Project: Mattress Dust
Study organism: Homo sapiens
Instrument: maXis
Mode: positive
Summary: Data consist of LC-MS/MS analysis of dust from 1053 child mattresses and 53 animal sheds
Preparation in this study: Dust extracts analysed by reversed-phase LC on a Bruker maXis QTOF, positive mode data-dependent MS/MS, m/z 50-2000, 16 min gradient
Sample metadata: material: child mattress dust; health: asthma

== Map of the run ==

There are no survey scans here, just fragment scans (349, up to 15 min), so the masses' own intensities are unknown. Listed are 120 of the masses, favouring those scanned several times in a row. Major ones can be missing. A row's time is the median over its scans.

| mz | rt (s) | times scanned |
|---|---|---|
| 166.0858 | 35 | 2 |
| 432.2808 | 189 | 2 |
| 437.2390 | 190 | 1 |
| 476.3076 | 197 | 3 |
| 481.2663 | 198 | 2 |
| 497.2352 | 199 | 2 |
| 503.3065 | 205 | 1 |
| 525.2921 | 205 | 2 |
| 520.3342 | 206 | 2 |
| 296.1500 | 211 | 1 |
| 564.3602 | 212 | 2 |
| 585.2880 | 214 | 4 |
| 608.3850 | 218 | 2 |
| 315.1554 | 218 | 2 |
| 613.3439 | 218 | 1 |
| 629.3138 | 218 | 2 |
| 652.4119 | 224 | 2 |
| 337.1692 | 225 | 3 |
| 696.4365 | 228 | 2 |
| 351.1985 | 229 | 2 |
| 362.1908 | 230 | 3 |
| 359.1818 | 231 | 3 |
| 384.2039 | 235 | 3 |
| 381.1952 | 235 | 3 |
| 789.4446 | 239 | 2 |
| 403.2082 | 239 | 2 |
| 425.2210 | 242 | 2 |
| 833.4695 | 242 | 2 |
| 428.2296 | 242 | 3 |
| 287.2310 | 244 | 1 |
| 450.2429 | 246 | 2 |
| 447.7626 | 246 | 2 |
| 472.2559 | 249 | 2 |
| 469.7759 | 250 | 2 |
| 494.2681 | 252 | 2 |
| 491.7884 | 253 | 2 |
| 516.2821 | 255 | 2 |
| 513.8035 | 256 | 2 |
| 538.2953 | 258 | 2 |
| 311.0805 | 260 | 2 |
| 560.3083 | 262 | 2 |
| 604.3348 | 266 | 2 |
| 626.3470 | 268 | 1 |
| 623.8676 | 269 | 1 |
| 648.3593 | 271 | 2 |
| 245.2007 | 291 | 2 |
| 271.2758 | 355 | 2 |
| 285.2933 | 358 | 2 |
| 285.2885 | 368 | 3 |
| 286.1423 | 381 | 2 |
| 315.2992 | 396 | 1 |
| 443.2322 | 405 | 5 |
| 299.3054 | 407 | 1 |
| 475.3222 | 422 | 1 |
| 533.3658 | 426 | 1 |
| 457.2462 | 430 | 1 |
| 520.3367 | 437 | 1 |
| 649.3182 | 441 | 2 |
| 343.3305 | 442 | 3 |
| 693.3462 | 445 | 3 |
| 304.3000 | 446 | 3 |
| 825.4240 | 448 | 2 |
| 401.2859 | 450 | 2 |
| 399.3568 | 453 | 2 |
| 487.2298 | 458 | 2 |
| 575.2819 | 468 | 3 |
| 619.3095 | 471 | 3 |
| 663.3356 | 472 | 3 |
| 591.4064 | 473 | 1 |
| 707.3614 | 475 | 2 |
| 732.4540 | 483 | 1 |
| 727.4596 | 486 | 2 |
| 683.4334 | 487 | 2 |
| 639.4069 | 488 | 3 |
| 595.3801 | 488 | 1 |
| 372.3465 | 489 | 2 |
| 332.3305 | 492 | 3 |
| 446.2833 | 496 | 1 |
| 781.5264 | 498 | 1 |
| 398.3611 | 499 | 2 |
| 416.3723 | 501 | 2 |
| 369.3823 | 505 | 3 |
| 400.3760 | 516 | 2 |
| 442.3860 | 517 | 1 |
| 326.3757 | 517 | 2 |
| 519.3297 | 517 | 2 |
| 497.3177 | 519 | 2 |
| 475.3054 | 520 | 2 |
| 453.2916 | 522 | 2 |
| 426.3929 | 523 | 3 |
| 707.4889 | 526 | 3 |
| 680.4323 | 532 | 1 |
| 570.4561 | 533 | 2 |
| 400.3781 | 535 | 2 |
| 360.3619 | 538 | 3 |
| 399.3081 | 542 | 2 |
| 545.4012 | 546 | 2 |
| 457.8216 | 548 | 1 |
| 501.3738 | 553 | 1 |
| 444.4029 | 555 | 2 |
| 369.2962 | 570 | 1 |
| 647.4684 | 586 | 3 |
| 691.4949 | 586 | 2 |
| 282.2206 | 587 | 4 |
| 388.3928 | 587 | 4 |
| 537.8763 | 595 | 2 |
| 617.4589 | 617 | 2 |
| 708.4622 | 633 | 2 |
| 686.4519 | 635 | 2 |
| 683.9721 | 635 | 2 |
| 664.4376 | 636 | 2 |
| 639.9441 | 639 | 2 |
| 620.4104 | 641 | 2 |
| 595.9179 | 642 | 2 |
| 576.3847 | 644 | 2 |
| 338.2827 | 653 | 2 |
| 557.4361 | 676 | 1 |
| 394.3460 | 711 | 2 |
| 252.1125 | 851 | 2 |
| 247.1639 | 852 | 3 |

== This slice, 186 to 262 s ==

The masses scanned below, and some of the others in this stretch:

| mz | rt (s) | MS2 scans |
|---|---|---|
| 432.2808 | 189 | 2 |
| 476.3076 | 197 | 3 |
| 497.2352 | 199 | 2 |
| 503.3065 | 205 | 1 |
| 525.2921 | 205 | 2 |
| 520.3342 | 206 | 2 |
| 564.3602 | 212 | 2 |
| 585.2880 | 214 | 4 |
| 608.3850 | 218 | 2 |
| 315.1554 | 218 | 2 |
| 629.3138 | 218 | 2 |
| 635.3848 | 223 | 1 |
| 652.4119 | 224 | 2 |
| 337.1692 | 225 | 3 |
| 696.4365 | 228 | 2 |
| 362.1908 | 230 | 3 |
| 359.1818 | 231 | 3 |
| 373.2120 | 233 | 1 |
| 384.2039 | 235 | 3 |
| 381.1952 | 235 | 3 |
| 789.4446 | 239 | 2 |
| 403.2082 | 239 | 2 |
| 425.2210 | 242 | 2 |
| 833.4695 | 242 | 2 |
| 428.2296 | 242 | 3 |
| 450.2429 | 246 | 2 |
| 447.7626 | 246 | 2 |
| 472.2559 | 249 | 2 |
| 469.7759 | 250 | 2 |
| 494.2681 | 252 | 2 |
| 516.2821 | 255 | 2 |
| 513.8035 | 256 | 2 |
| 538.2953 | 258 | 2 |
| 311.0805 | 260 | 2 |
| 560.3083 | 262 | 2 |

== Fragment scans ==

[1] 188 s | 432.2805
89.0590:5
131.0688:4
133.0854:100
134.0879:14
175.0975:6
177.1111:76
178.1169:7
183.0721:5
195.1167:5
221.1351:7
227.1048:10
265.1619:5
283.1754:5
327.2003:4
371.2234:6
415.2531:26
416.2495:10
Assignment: [M+NH4]+ of C18H38O10, probably Nonaethylene glycol, OCCOCCOCCOCCOCCOCCOCCOCCOCCO. Estimated probability 0.90. Class: Organooxygen compounds.
Peaks:
416.2495 C17H38NO10+ (loss of CH4)
415.2531 C18H39O10+ (loss of NH3)
371.2234 C16H35O9+ (loss of C2H7NO)
283.1754 C12H27O7+
227.1048 C15H15O2+
195.1167 C15H15+
175.0975 C8H15O4+
133.0854 C6H13O3+
131.0688 C6H11O3+
89.0590 C4H9O2+
Ranked candidates for C18H38O10 [M+NH4]+:
Nonaethylene glycol, OCCOCCOCCOCCOCCOCCOCCOCCOCCO, p=0.90
none of these, p=0.10

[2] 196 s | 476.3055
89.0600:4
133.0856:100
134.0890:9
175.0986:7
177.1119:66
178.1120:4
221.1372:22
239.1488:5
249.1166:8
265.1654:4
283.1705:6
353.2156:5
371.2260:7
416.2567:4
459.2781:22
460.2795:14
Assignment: [M+NH4]+ of C20H42O11, probably decaethylene glycol, OCCOCCOCCOCCOCCOCCOCCOCCOCCOCCO. Estimated probability 0.86. Class: Organooxygen compounds.
Peaks:
460.2795 C19H42NO11+ (loss of CH4)
459.2781 C20H43O11+ (loss of NH3)
371.2260 C16H35O9+
239.1488 C10H23O6+
221.1372 C10H21O5+
133.0856 C6H13O3+
89.0600 C4H9O2+
Ranked candidates for C20H42O11 [M+NH4]+:
decaethylene glycol, OCCOCCOCCOCCOCCOCCOCCOCCOCCOCCO, p=0.86
none of these, p=0.14

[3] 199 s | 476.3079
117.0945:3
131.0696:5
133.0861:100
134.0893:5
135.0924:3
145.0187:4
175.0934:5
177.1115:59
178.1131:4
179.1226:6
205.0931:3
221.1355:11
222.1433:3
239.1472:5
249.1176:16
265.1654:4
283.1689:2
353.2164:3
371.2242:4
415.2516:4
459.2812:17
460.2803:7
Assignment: [M+NH4]+ of C20H42O11, probably decaethylene glycol, OCCOCCOCCOCCOCCOCCOCCOCCOCCOCCO. Estimated probability 0.87. Class: Organooxygen compounds.
Peaks:
460.2803 C19H42NO11+ (loss of CH4)
459.2812 C20H43O11+ (loss of NH3)
239.1472 C10H23O6+
133.0861 C6H13O3+
131.0696 C6H11O3+
Ranked candidates for C20H42O11 [M+NH4]+:
decaethylene glycol, OCCOCCOCCOCCOCCOCCOCCOCCOCCOCCO, p=0.87
none of these, p=0.13

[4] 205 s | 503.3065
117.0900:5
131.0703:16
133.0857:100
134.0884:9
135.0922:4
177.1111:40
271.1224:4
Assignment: Tentatively undecaethylene glycol, OCCOCCOCCOCCOCCOCCOCCOCCOCCOCCOCCO (C22H46O12, [M+H]+). Estimated probability 0.62. Class: Organooxygen compounds.
Peaks:
133.0857 C6H13O3+
131.0703 C6H11O3+
117.0900 C6H13O2+
Ranked candidates for C22H46O12 [M+H]+:
undecaethylene glycol, OCCOCCOCCOCCOCCOCCOCCOCCOCCOCCOCCO, p=0.62
none of these, p=0.38

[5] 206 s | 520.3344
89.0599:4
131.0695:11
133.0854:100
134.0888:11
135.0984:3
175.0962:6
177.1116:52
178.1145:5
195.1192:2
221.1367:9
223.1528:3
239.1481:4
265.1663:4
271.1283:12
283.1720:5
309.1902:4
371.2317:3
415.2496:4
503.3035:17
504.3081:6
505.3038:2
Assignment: Elutes with scan 4, and the two masses fit one molecule, C22H46O12, as [M+H]+ there and [M+NH4]+ here. [M+NH4]+ of C22H46O12, probably undecaethylene glycol, OCCOCCOCCOCCOCCOCCOCCOCCOCCOCCOCCO. Estimated probability 0.80. Class: Organooxygen compounds. A better scan would help confirm this.
Peaks:
503.3035 C22H47O12+ (loss of NH3)
415.2496 C18H39O10+
265.1663 C12H25O6+
221.1367 C10H21O5+
175.0962 C8H15O4+
133.0854 C6H13O3+
131.0695 C6H11O3+
Ranked candidates for C22H46O12 [M+NH4]+:
undecaethylene glycol, OCCOCCOCCOCCOCCOCCOCCOCCOCCOCCOCCO, p=0.80
none of these, p=0.20

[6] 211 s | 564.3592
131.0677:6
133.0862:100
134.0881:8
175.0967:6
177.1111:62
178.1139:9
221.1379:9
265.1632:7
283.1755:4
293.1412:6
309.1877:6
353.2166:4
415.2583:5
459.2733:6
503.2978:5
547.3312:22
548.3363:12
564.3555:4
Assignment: [M+NH4]+ of C24H50O13, probably dodecaethylene glycol, OCCOCCOCCOCCOCCOCCOCCOCCOCCOCCOCCOCCO. Estimated probability 0.88. Class: Organooxygen compounds.
Peaks:
564.3555 C24H54NO13+ precursor
547.3312 C24H51O13+ (loss of NH3)
283.1755 C12H27O7+
265.1632 C12H25O6+
221.1379 C10H21O5+
175.0967 C8H15O4+
133.0862 C6H13O3+
Ranked candidates for C24H50O13 [M+NH4]+:
dodecaethylene glycol, OCCOCCOCCOCCOCCOCCOCCOCCOCCOCCOCCOCCO, p=0.88
none of these, p=0.12

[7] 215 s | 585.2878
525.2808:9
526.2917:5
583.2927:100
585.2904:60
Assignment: Comes out with scan 6, and together they fit one molecule, C24H50O13, as [M+NH4]+ there and [M+K]+ here. The ion is then C24H50KO13+.

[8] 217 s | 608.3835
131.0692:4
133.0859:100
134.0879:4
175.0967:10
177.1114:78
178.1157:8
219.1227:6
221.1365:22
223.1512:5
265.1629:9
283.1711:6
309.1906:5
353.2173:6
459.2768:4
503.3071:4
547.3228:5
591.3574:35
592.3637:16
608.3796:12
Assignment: [M+NH4]+ of C26H54O14, probably HO-PEG13-OH, OCCOCCOCCOCCOCCOCCOCCOCCOCCOCCOCCOCCOCCO. Estimated probability 0.87. Class: Organooxygen compounds.
Peaks:
608.3796 C26H58NO14+ precursor
591.3574 C26H55O14+ (loss of NH3)
459.2768 C20H43O11+
309.1906 C14H29O7+
283.1711 C19H23O2+
265.1629 C12H25O6+
223.1512 C10H23O5+
221.1365 C10H21O5+
219.1227 C10H19O5+
175.0967 C8H15O4+
133.0859 C6H13O3+
Ranked candidates for C26H54O14 [M+NH4]+:
HO-PEG13-OH, OCCOCCOCCOCCOCCOCCOCCOCCOCCOCCOCCOCCOCCO, p=0.87
none of these, p=0.13

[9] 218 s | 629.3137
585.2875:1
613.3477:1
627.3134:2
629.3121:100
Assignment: Elutes with scan 8, and the two masses fit one molecule, C26H54O14, as [M+NH4]+ there and [M+K]+ here. That would make the ion C26H54KO14+.

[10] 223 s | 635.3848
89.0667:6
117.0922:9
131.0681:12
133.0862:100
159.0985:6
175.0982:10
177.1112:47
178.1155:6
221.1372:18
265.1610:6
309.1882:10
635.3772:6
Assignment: Tentatively HO-PEG14-OH, OCCOCCOCCOCCOCCOCCOCCOCCOCCOCCOCCOCCOCCOCCO (C28H58O15, [M+H]+). Estimated probability 0.58. Class: Organooxygen compounds.
Peaks:
635.3772 C28H59O15+ precursor
265.1610 C19H21O+
221.1372 C10H21O5+
175.0982 C8H15O4+
133.0862 C6H13O3+
117.0922 C6H13O2+
Ranked candidates for C28H58O15 [M+H]+:
HO-PEG14-OH, OCCOCCOCCOCCOCCOCCOCCOCCOCCOCCOCCOCCOCCOCCO, p=0.58
none of these, p=0.42

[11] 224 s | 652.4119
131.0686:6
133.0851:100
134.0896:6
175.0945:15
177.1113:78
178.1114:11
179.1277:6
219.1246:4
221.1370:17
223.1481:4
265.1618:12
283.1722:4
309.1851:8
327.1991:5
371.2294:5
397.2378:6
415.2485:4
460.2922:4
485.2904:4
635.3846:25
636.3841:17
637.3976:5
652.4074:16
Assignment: Appears at about the same time as scan 10, and together they fit one molecule, C28H58O15, as [M+H]+ there and [M+NH4]+ here. [M+NH4]+ of C28H58O15, probably HO-PEG14-OH, OCCOCCOCCOCCOCCOCCOCCOCCOCCOCCOCCOCCOCCOCCO. Estimated probability 0.78. Class: Organooxygen compounds.
Peaks:
652.4074 C28H62NO15+ precursor
636.3841 C27H58NO15+ (loss of CH4)
635.3846 C28H59O15+ (loss of NH3)
371.2294 C16H35O9+
309.1851 C21H25O2+
265.1618 C12H25O6+
223.1481 C17H19+
221.1370 C10H21O5+
179.1277 C8H19O4+
175.0945 C8H15O4+
133.0851 C6H13O3+
131.0686 C6H11O3+
Ranked candidates for C28H58O15 [M+NH4]+:
HO-PEG14-OH, OCCOCCOCCOCCOCCOCCOCCOCCOCCOCCOCCOCCOCCOCCO, p=0.78
none of these, p=0.22

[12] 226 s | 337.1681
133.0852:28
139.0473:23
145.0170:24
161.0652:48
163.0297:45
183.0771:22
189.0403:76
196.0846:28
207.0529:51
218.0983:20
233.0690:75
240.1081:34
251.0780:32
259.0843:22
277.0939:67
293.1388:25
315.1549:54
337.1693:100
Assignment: Likely calcium adduct ion: CaC17H29O4+. Estimated probability 0.60.

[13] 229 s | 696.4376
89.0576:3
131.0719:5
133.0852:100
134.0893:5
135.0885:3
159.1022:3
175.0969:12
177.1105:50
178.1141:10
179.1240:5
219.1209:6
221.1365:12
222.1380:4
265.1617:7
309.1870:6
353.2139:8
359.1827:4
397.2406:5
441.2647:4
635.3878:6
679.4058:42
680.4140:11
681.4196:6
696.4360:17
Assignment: Tentatively HO-PEG15-OH, OCCOCCOCCOCCOCCOCCOCCOCCOCCOCCOCCOCCOCCOCCOCCO (C30H62O16, [M+NH4]+). Estimated probability 0.69. Class: Organooxygen compounds.
Peaks:
696.4360 C30H66NO16+ precursor
680.4140 C29H62NO16+ (loss of CH4)
679.4058 C30H63O16+ (loss of NH3)
635.3878 C28H59O15+ (loss of C2H7NO)
221.1365 C10H21O5+
219.1209 C10H19O5+
175.0969 C8H15O4+
133.0852 C6H13O3+
131.0719 C6H11O3+
Ranked candidates for C30H62O16 [M+NH4]+:
HO-PEG15-OH, OCCOCCOCCOCCOCCOCCOCCOCCOCCOCCOCCOCCOCCOCCOCCO, p=0.69
none of these, p=0.31

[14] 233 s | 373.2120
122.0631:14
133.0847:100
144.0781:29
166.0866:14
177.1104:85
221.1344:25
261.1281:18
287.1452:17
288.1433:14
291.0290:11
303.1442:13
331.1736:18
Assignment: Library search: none. Ranked ion formulas (unconfirmed): C21H29N2O4+, score 0.29.

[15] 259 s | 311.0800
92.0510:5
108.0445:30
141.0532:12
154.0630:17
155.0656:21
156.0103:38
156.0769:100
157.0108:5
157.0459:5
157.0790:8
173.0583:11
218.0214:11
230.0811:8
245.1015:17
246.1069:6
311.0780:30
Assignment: [M+H]+ of C12H14N4O4S, probably Sulfadimethoxine, COc1cc(NS(=O)(=O)c2ccc(N)cc2)nc(OC)n1. Estimated probability 0.78. Class: Benzene and substituted derivatives.
Peaks:
311.0780 C12H15N4O4S+ precursor
245.1015 C12H13N4O2+ (loss of H2O2S)
156.0769 C6H10N3O2+
156.0103 C6H6NO2S+
108.0445 C6H6NO+
Ranked candidates for C12H14N4O4S [M+H]+:
Sulfadimethoxine, COc1cc(NS(=O)(=O)c2ccc(N)cc2)nc(OC)n1, p=0.78
sulphamoprine, COc1cc(OC)nc(NS(=O)(=O)c2ccc(N)cc2)n1, p=0.09
Sulfadoxine, COc1ncnc(NS(=O)(=O)c2ccc(N)cc2)c1OC, p=0.05
none of these, p=0.08

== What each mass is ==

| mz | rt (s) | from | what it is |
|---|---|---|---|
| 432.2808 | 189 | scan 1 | likely Nonaethylene glycol, C18H38O10 [M+NH4]+, usually a lab contaminant |
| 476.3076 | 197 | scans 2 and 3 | likely decaethylene glycol, C20H42O11 [M+NH4]+, usually a lab contaminant |
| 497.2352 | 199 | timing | probably [M+K]+ of the molecule that gives 476.3076 (likely decaethylene glycol), usually a lab contaminant |
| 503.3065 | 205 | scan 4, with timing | probably [M+H]+ of the molecule that gives 520.3342 (likely undecaethylene glycol), usually a lab contaminant |
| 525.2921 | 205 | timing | probably [M+Na]+ of the molecule that gives 520.3342 (likely undecaethylene glycol), usually a lab contaminant |
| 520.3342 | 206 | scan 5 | likely undecaethylene glycol, C22H46O12 [M+NH4]+, usually a lab contaminant |
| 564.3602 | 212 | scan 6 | likely dodecaethylene glycol, C24H50O13 [M+NH4]+, usually a lab contaminant |
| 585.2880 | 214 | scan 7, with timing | probably [M+K]+ of the molecule that gives 564.3602 (likely dodecaethylene glycol), usually a lab contaminant |
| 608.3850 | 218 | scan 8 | likely HO-PEG13-OH, C26H54O14 [M+NH4]+, usually a lab contaminant |
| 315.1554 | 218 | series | probably a PEG-type polymer or detergent, one of a series with steps of C2H4O |
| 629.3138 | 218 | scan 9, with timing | probably [M+K]+ of the molecule that gives 608.3850 (likely HO-PEG13-OH), usually a lab contaminant |
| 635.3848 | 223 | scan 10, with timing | probably [M+H]+ of the molecule that gives 652.4119 (likely HO-PEG14-OH), usually a lab contaminant |
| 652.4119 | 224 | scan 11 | likely HO-PEG14-OH, C28H58O15 [M+NH4]+, usually a lab contaminant |
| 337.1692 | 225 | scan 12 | probably a calcium adduct ion, in a PEG-type series, so probably a contaminant |
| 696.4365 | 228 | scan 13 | tentatively HO-PEG15-OH, C30H62O16 [M+NH4]+, usually a lab contaminant |
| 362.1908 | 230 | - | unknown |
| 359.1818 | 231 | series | probably a PEG-type polymer or detergent, one of a series with steps of C2H4O |
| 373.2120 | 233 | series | probably a PEG-type polymer or detergent, one of a series with steps of C2H4O |
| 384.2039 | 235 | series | probably a PEG-type polymer or detergent, one of a series with steps of C2H4O |
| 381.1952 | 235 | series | probably a PEG-type polymer or detergent, one of a series with steps of C2H4O |
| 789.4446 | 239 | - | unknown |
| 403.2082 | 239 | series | probably a PEG-type polymer or detergent, one of a series with steps of C2H4O |
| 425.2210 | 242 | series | probably a PEG-type polymer or detergent, one of a series with steps of C2H4O |
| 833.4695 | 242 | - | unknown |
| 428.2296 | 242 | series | probably a PEG-type polymer or detergent, one of a series with steps of C2H4O |
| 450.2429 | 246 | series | probably a PEG-type polymer or detergent, one of a series with steps of C2H4O |
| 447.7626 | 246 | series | probably a PEG-type polymer or detergent, one of a series with steps of C2H4O |
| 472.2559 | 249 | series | probably a PEG-type polymer or detergent, one of a series with steps of C2H4O |
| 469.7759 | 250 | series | probably a PEG-type polymer or detergent, one of a series with steps of C2H4O |
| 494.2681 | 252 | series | probably a PEG-type polymer or detergent, one of a series with steps of C2H4O |
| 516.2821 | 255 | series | probably a PEG-type polymer or detergent, one of a series with steps of C2H4O |
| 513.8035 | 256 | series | probably a PEG-type polymer or detergent, one of a series with steps of C2H4O |
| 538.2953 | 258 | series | probably a PEG-type polymer or detergent, one of a series with steps of C2H4O |
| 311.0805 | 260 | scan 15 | likely Sulfadimethoxine, C12H14N4O4S [M+H]+, often an added standard |
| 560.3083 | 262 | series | probably a PEG-type polymer or detergent, one of a series with steps of C2H4O |

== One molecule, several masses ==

- At 197 s, 2 masses probably come from one molecule, likely decaethylene glycol (C20H42O11), usually a lab contaminant: 476.3076 [M+NH4]+ and 497.2352 [M+K]+.
- At 206 s, 3 masses probably come from one molecule, likely undecaethylene glycol (C22H46O12), usually a lab contaminant: 520.3342 [M+NH4]+, 503.3065 [M+H]+ and 525.2921 [M+Na]+.
- At 212 s, 2 masses probably come from one molecule, likely dodecaethylene glycol (C24H50O13), usually a lab contaminant: 564.3602 [M+NH4]+ and 585.2880 [M+K]+.
- At 218 s, 2 masses probably come from one molecule, likely HO-PEG13-OH (C26H54O14), usually a lab contaminant: 608.3850 [M+NH4]+ and 629.3138 [M+K]+.
- At 224 s, 2 masses probably come from one molecule, likely HO-PEG14-OH (C28H58O15), usually a lab contaminant: 652.4119 [M+NH4]+ and 635.3848 [M+H]+.